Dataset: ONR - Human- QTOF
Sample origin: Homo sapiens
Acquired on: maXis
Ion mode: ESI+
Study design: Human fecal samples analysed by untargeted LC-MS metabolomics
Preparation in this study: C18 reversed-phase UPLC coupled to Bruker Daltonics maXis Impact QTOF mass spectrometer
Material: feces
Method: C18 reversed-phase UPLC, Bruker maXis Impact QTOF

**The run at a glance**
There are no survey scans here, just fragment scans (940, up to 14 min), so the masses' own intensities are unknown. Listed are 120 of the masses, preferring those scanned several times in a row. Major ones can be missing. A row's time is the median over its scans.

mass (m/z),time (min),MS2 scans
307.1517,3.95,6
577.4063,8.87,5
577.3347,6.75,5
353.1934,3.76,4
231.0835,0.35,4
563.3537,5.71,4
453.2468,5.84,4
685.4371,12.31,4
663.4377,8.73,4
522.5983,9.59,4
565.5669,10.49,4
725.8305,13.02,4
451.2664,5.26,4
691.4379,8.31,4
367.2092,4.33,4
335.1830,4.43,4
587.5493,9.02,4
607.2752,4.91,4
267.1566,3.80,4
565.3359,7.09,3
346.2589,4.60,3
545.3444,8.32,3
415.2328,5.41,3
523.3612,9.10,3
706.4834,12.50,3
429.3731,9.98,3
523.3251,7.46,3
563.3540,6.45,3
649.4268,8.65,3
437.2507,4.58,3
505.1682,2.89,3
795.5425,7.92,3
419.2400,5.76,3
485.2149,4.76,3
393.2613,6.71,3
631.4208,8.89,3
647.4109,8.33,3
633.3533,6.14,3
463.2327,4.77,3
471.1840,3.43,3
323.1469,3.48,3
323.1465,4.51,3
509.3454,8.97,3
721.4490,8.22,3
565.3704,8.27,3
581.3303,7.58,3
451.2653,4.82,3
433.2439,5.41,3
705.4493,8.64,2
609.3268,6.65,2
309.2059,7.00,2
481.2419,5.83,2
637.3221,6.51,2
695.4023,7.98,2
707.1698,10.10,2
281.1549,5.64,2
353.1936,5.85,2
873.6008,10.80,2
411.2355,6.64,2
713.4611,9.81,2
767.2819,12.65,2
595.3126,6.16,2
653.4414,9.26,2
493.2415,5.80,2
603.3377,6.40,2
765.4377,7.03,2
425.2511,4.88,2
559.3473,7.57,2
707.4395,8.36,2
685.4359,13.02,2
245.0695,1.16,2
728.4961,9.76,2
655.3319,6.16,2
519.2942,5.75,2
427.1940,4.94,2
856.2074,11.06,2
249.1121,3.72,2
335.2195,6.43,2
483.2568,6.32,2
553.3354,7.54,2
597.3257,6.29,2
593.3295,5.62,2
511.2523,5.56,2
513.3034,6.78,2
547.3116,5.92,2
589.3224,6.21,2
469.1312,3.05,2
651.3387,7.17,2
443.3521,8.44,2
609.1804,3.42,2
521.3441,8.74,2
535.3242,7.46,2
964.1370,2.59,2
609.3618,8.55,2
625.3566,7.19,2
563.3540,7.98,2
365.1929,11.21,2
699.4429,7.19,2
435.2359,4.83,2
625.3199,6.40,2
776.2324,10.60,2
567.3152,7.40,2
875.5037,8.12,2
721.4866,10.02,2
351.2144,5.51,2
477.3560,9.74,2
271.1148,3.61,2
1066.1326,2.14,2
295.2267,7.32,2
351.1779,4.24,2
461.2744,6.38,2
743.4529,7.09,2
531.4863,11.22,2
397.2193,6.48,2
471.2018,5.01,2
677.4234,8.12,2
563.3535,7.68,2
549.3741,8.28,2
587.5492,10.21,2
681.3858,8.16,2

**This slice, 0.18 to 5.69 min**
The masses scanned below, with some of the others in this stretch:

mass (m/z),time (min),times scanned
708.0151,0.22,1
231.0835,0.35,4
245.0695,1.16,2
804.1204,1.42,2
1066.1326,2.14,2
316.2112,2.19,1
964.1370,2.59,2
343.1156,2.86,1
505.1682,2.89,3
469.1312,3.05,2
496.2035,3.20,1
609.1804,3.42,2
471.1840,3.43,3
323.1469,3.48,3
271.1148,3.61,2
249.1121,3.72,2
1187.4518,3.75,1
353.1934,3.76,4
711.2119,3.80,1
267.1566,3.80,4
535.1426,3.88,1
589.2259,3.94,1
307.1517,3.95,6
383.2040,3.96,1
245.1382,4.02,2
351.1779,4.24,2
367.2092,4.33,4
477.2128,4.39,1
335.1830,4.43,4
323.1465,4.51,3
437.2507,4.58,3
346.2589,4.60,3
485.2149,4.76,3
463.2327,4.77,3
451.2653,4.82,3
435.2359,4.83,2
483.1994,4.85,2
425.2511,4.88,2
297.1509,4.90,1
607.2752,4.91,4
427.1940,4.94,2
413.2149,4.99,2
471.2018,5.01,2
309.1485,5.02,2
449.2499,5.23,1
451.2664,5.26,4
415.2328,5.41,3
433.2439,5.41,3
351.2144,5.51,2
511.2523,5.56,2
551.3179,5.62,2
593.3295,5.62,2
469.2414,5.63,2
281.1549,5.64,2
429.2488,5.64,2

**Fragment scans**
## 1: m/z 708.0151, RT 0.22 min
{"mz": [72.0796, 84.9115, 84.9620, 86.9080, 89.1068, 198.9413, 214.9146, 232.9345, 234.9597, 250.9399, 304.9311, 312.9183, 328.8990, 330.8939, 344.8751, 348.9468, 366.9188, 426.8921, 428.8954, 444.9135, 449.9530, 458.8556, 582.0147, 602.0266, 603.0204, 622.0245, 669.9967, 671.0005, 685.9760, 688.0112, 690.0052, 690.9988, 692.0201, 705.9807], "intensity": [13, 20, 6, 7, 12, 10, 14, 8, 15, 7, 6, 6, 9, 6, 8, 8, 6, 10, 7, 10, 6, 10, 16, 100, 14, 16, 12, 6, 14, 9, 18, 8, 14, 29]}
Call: Mass differences fit H2O to 690.0052. Small ions: 89.1068 C4H13N2+.

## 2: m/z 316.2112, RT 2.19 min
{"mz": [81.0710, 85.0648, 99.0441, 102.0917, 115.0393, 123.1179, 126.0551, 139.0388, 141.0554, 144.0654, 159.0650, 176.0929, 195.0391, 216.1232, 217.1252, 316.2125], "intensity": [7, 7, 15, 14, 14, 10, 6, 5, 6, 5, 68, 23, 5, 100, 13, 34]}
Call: [M+H]+ of C16H29NO5; best candidate, uncertain: COC(=O)CCC(=O)OCCN1C(C)(C)CC(O)CC1(C)C.
Fragment ions: 316.2125: precursor | 216.1232: C10H18NO4+ (loss of C6H12O) | 159.0650: C7H11O4+ (loss of C9H19NO) | 144.0654: C6H10NO3+ (loss of C10H20O2) | 141.0554: C7H9O3+ (loss of C9H21NO2) | 139.0388: C7H7O3+ | 126.0551: C6H8NO2+ (loss of C10H22O3) | 115.0393: C5H7O3+ | 102.0917: C5H12NO+ | 99.0441: C5H7O2+ | 85.0648: C5H9O+
Chance of each structure for C16H29NO5 [M+H]+: COC(=O)CCC(=O)OCCN1C(C)(C)CC(O)CC1(C)C: 64% | C=C(CC(=O)OC)OOCCN1C(C)(C)CC(O)CC1(C)C: 6% | COC(=O)CCC(=O)OCCN1C(C)(C)CCC(O)C1(C)C: 3% | other: 27%

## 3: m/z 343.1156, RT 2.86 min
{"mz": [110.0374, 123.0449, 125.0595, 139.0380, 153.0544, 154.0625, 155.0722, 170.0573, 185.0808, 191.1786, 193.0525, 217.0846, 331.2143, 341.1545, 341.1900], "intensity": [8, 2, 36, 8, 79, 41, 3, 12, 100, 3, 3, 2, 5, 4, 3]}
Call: Small ions: 153.0544 C8H9O3+, 125.0595 C7H9O2+.

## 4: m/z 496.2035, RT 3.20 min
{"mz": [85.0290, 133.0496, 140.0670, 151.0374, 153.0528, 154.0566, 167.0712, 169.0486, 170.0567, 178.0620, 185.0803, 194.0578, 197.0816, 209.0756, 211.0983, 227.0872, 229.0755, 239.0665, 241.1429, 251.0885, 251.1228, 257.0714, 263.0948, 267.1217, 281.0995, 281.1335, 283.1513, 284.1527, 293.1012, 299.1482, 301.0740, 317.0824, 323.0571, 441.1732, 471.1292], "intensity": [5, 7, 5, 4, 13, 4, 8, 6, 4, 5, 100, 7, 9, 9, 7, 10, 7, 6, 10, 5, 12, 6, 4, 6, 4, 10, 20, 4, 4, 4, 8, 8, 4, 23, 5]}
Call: Likely formula C20H30O13 ([M+NH4]+, ion C20H34NO13+).
Fragment ions: 267.1217: C14H19O5+ | 241.1429: C13H21O4+ | 197.0816: C10H13O4+ | 185.0803: C9H13O4+ | 169.0486: C8H9O4+ | 133.0496: C5H9O4+ | 85.0290: C4H5O2+

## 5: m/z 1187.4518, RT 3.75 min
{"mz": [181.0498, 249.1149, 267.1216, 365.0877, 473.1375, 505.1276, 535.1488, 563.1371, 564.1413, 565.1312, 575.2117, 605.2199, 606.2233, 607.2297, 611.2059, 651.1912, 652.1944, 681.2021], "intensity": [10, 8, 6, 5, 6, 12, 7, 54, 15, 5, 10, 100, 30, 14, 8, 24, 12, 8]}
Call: Ion formula C56H76NaO26+; adduct and structure open. A better scan would help confirm this. Some main peaks are unassigned, so the spectrum may be mixed.

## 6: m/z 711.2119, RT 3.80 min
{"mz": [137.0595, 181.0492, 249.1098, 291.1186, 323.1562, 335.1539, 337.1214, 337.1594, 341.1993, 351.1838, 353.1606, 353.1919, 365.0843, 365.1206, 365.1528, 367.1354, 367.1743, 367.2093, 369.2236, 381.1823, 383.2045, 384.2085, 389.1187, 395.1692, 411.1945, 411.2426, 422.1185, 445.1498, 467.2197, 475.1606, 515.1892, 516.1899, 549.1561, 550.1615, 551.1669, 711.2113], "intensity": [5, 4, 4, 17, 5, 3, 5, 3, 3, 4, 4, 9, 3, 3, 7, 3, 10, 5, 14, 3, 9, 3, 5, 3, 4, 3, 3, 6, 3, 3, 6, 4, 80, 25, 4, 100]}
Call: Likely formula C30H40O18 ([M+Na]+, ion C30H40NaO18+). A better scan would help confirm this.
Fragment ions: 711.2113: precursor | 549.1561: C24H30NaO13+ (loss of C6H10O5) | 445.1498: C23H25O9+ | 411.1945: C28H27O3+ | 383.2045: C18H32NaO7+ | 369.2236: C18H34NaO6+ | 367.2093: C18H32NaO6+ | 367.1743: C19H27O7+ | 365.1528: C26H21O2+ | 365.1206: C16H22NaO8+ | 337.1214: C24H17O2+ | 249.1098: C12H18NaO4+ | 181.0492: C9H9O4+ | 137.0595: C8H9O2+
Chance of each structure for C30H40O18 [M+Na]+: COc1cc(C(=O)OCC2OC(Oc3c(OC)cc(CO)cc3OC)C(O)C(O)C2O)cc(OC)c1OC1OC(CO)C(O)C(O)C1O (in silico): 12% | COc1cc(OC2OC(COC(=O)c3cc(OC)c(OC4OC(CO)C(O)C(O)C4O)c(OC)c3)C(O)C(O)C2O)cc(OC)c1OC (in silico): 5% | other: 83%

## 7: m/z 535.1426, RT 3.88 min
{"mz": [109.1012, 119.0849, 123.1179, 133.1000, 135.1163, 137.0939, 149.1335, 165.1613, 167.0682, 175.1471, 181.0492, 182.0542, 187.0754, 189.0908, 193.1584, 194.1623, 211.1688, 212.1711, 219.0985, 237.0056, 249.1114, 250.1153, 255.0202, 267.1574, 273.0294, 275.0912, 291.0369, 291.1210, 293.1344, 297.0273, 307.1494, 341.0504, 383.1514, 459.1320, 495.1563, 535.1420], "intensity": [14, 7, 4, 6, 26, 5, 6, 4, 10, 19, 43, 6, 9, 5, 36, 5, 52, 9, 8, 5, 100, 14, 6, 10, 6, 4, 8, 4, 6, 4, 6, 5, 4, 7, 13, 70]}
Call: Small ions: 135.1163 C10H15+, 119.0849 C9H11+, 109.1012 C8H13+.

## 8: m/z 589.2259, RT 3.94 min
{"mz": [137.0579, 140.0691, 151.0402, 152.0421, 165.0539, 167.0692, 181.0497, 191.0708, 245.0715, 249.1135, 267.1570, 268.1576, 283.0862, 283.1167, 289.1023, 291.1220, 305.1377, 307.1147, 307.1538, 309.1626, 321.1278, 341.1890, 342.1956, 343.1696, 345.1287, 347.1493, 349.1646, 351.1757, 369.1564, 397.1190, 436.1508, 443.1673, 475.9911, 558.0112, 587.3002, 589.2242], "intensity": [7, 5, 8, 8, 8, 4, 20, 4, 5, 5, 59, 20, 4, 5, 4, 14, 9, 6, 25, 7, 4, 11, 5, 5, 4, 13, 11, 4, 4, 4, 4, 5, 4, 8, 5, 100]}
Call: Ion formula probably C28H38NaO12+.
Fragment ions: 589.2242: precursor | 443.1673: C22H28NaO8+ (loss of C6H10O4) | 349.1646: C19H25O6+ | 347.1493: C19H23O6+ | 341.1890: C25H25O+ | 321.1278: C24H17O+ | 309.1626: C24H21+ | 307.1538: C17H23O5+ | 307.1147: C14H20NaO6+ | 305.1377: C17H21O5+ | 291.1220: C16H19O5+ | 283.1167: C14H19O6+ | 267.1570: C13H24NaO4+ | 191.0708: C11H11O3+ | 181.0497: C9H9O4+ | 167.0692: C9H11O3+ | 165.0539: C9H9O3+ | 137.0579: C6H10NaO2+

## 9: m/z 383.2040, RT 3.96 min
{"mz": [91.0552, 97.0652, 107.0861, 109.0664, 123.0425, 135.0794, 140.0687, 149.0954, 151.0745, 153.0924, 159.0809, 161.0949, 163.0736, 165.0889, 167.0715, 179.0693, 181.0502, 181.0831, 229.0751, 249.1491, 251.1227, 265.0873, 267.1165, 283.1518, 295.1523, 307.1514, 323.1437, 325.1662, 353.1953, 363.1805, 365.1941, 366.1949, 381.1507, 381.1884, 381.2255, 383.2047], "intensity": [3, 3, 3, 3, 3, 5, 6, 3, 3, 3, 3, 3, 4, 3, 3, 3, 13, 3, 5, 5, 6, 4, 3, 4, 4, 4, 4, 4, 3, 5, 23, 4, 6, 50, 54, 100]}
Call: Mass differences fit H2O to 365.1941. Small ions: 149.0954 C10H13O+.

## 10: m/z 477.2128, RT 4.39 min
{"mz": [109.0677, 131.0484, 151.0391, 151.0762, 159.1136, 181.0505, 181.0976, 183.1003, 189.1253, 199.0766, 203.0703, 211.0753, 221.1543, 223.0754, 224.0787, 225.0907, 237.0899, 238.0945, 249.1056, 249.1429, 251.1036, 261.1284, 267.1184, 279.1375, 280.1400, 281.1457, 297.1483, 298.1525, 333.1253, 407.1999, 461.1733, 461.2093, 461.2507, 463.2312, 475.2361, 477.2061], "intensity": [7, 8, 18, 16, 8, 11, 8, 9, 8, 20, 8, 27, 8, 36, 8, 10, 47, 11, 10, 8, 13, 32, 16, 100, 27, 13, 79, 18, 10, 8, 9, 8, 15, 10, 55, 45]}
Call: Ion formula probably C25H33O9+. A better scan would help confirm this.
Fragment ions: 477.2061: precursor | 297.1483: C19H21O3+ (loss of C6H12O6) | 279.1375: C19H19O2+ (loss of C6H14O7) | 237.0899: C16H13O2+ | 225.0907: C15H13O2+ | 223.0754: C15H11O2+ | 221.1543: C14H21O2+ | 211.0753: C14H11O2+ | 203.0703: C12H11O3+ | 183.1003: C10H15O3+ | 151.0391: C8H7O3+ | 131.0484: C9H7O+

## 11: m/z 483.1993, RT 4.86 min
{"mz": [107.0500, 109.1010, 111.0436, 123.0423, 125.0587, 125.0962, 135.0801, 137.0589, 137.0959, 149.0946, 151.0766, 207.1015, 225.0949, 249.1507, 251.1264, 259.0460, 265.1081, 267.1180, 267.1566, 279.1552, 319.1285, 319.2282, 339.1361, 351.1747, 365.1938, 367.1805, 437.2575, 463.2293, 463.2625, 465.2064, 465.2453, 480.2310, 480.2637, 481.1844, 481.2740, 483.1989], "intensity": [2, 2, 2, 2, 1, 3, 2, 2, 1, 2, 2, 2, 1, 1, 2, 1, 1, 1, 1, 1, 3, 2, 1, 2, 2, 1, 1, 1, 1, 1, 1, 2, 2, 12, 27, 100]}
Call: Small ions: 135.0801 C9H11O+, 125.0962 C8H13O+, 111.0436 C6H7O2+, 109.1010 C8H13+.

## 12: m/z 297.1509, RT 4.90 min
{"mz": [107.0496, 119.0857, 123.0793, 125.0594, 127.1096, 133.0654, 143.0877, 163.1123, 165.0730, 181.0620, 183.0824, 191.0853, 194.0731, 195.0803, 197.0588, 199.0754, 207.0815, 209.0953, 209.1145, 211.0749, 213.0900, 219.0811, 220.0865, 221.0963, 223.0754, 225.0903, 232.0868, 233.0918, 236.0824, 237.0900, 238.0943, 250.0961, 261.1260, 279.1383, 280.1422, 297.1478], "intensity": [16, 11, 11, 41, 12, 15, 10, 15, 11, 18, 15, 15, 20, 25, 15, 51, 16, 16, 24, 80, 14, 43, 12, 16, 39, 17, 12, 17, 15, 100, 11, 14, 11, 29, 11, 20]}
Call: Likely metal adduct ion.

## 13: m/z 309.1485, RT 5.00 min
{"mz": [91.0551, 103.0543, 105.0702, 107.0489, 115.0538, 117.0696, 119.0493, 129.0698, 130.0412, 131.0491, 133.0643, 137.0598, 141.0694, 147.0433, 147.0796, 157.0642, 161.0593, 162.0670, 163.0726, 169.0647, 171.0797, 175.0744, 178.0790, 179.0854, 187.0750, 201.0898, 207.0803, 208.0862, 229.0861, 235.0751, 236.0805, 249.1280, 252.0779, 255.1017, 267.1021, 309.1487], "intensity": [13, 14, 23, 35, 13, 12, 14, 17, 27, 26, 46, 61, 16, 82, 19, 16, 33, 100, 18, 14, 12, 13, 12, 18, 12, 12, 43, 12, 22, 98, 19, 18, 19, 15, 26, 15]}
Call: Ion formula probably C20H21O3+.
Fragment ions: 309.1487: precursor | 267.1021: C17H15O3+ (loss of C3H6) | 255.1017: C16H15O3+ (loss of C4H6) | 252.0779: C16H12O3+• | 249.1280: C18H17O+ (loss of C2H4O2) | 235.0751: C16H11O2+ (loss of C4H10O) | 229.0861: C14H13O3+ (loss of C6H8) | 207.0803: C15H11O+ (loss of C5H10O2) | 201.0898: C13H13O2+ (loss of C7H8O) | 187.0750: C12H11O2+ (loss of C8H10O) | 179.0854: C14H11+ (loss of C6H10O3) | 175.0744: C11H11O2+ (loss of C9H10O) | 171.0797: C12H11O+ (loss of C8H10O2) | 169.0647: C12H9O+ (loss of C8H12O2) | 162.0670: C10H10O2+• | 161.0593: C10H9O2+ (loss of C10H12O) | 157.0642: C11H9O+ (loss of C9H12O2) | 147.0796: C10H11O+ (loss of C10H10O2) | 147.0433: C9H7O2+ (loss of C11H14O) | 141.0694: C11H9+ (loss of C9H12O3) | 137.0598: C8H9O2+ (loss of C12H12O) | 133.0643: C9H9O+ (loss of C11H12O2) | 131.0491: C9H7O+ (loss of C11H14O2) | 130.0412: C9H6O+• | 129.0698: C10H9+ (loss of C10H12O3) | 119.0493: C8H7O+ (loss of C12H14O2) | 117.0696: C9H9+ (loss of C11H12O3) | 115.0538: C9H7+ (loss of C11H14O3) | 107.0489: C7H7O+ | 105.0702: C8H9+ | 103.0543: C8H7+

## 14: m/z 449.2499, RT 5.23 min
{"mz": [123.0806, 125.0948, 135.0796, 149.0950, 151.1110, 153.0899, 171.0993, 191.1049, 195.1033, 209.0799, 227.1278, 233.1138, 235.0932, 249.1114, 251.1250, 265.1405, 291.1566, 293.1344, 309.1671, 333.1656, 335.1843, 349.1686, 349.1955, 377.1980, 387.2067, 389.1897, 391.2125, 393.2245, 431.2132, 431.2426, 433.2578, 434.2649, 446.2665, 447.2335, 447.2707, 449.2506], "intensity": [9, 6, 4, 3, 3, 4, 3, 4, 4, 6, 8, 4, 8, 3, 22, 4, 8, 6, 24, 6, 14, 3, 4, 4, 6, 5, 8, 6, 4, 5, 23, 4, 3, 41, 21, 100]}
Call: Small ions: 123.0806 C8H11O+.

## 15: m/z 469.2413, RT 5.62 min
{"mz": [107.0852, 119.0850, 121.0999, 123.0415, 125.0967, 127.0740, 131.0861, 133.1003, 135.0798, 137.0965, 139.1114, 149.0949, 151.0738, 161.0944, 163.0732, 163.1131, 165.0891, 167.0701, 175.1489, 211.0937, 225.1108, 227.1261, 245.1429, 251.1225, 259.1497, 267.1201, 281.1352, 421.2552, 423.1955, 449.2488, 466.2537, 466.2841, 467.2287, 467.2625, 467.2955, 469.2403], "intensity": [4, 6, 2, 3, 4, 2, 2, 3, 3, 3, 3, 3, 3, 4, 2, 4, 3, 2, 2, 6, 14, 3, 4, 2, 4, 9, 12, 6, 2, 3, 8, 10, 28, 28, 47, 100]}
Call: Ion formula probably C22H38NaO9+. Another ion of the same compound would help confirm this.

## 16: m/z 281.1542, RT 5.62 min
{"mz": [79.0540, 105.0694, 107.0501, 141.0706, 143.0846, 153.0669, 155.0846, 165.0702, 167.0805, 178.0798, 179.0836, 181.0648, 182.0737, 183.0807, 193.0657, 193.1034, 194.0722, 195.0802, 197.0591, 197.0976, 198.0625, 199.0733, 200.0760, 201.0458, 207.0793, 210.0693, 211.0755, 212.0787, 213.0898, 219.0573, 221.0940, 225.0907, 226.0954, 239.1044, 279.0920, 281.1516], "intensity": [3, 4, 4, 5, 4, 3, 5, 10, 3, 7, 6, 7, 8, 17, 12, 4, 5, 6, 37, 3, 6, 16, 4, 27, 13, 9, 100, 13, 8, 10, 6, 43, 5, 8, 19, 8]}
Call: Likely formula C19H20O2 ([M+H]+, ion C19H21O2+).
Fragment ions: 281.1516: precursor | 225.0907: C15H13O2+ (loss of C4H8) | 213.0898: C14H13O2+ (loss of C5H8) | 211.0755: C14H11O2+ (loss of C5H10) | 207.0793: C15H11O+ (loss of C4H10O) | 197.0591: C13H9O2+ (loss of C6H12) | 195.0802: C14H11O+ (loss of C5H10O) | 183.0807: C13H11O+ (loss of C6H10O) | 181.0648: C13H9O+ (loss of C6H12O) | 165.0702: C13H9+ (loss of C6H12O2) | 155.0846: C12H11+ (loss of C7H10O2) | 141.0706: C11H9+ (loss of C8H12O2)

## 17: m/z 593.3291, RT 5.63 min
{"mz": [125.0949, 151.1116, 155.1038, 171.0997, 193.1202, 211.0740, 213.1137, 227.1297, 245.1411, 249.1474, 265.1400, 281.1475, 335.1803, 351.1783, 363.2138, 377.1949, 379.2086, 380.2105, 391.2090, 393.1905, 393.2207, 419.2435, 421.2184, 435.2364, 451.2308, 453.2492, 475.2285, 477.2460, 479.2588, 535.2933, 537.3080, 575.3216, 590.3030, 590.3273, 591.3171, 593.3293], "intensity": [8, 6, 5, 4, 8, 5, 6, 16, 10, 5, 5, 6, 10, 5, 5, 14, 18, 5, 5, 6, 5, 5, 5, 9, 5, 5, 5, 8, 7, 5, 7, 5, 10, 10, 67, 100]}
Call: Ion formula probably C30H50NaO10+. A better scan would help confirm this.

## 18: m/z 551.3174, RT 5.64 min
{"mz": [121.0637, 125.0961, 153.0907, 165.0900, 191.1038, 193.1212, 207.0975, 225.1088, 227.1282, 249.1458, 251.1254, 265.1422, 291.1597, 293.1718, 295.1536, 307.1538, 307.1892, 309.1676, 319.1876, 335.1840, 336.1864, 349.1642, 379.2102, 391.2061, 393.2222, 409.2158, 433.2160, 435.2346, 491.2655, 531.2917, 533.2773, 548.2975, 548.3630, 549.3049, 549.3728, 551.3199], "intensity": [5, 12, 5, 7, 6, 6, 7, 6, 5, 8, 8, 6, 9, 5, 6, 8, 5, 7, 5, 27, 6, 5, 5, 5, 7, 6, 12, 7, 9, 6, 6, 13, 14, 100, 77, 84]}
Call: Ion formula probably C28H48NaO9+.

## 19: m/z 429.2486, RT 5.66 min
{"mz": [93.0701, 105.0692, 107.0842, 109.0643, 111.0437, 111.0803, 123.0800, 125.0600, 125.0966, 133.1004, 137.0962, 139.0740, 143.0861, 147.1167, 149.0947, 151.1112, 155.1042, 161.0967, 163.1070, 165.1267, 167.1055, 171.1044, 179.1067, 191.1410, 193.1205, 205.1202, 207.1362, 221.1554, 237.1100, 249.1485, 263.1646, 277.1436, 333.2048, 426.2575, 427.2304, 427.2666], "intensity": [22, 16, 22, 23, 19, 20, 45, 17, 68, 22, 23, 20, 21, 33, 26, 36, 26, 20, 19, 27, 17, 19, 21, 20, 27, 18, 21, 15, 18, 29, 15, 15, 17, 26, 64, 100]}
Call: Ion formula probably C22H37O8+. A better scan would help confirm this.
Fragment ions: 333.2048: C20H29O4+ | 263.1646: C16H23O3+ (loss of C6H14O5) | 249.1485: C15H21O3+ (loss of C7H16O5) | 179.1067: C11H15O2+ | 167.1055: C10H15O2+ | 165.1267: C11H17O+ | 161.0967: C11H13O+ | 151.1112: C10H15O+ | 147.1167: C11H15+ | 143.0861: C11H11+ | 137.0962: C9H13O+ | 133.1004: C10H13+ | 125.0966: C8H13O+ | 125.0600: C7H9O2+ | 123.0800: C8H11O+ | 111.0803: C7H11O+ | 111.0437: C6H7O2+ | 109.0643: C7H9O+ | 105.0692: C8H9+ | 93.0701: C7H9+

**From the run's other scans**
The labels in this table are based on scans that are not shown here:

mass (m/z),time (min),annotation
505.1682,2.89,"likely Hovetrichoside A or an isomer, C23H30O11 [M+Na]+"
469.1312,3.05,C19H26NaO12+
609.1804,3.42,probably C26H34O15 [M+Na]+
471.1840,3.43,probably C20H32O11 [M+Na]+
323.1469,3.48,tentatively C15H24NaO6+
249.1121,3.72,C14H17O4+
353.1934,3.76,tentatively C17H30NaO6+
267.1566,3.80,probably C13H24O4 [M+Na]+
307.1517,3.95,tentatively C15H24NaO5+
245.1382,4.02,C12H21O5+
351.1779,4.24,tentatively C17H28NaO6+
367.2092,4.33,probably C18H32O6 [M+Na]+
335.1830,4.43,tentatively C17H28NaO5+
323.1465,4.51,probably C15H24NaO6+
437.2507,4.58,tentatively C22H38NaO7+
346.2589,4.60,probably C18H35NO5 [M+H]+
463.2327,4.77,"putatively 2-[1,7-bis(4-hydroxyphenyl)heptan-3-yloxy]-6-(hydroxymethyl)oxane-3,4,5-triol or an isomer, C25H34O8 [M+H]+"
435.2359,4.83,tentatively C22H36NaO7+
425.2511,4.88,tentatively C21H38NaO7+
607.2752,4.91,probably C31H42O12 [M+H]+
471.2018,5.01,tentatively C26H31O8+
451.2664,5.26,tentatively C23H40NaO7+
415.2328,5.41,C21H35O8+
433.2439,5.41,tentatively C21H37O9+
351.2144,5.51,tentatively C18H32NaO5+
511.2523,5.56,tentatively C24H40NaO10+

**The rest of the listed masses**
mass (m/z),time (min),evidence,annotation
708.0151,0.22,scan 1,unassigned
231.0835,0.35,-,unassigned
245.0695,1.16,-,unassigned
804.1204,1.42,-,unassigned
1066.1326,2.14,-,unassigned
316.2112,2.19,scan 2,"tentatively COC(=O)CCC(=O)OCCN1C(C)(C)CC(O)CC1(C)C, C16H29NO5 [M+H]+, usually a lab contaminant"
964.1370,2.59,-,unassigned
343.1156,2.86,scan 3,unassigned
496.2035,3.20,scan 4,probably C20H30O13 [M+NH4]+
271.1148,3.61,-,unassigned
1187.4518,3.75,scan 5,probably C56H76NaO26+ (the spectrum may be mixed)
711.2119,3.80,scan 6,probably C30H40O18 [M+Na]+
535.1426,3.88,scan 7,unassigned
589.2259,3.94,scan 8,tentatively C28H38NaO12+
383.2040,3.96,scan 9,unassigned
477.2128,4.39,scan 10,tentatively C25H33O9+
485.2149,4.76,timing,probably [M+Na]+ of the molecule that gives 463.2327 (C25H34O8)
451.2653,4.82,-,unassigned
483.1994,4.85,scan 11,unassigned
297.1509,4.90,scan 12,probably a metal adduct ion
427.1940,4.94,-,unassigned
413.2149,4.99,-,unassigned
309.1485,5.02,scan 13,tentatively C20H21O3+
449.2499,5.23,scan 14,unassigned
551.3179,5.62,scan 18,tentatively C28H48NaO9+
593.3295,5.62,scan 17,tentatively C30H50NaO10+
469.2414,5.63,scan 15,tentatively C22H38NaO9+
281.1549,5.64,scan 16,probably C19H20O2 [M+H]+
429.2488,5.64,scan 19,tentatively C22H37O8+

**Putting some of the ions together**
- At 4.77 min, 2 masses probably come from one molecule, putatively 2-[1,7-bis(4-hydroxyphenyl)heptan-3-yloxy]-6-(hydroxymethyl)oxane-3,4,5-triol or an isomer (C25H34O8): 463.2327 [M+H]+ and 485.2149 [M+Na]+.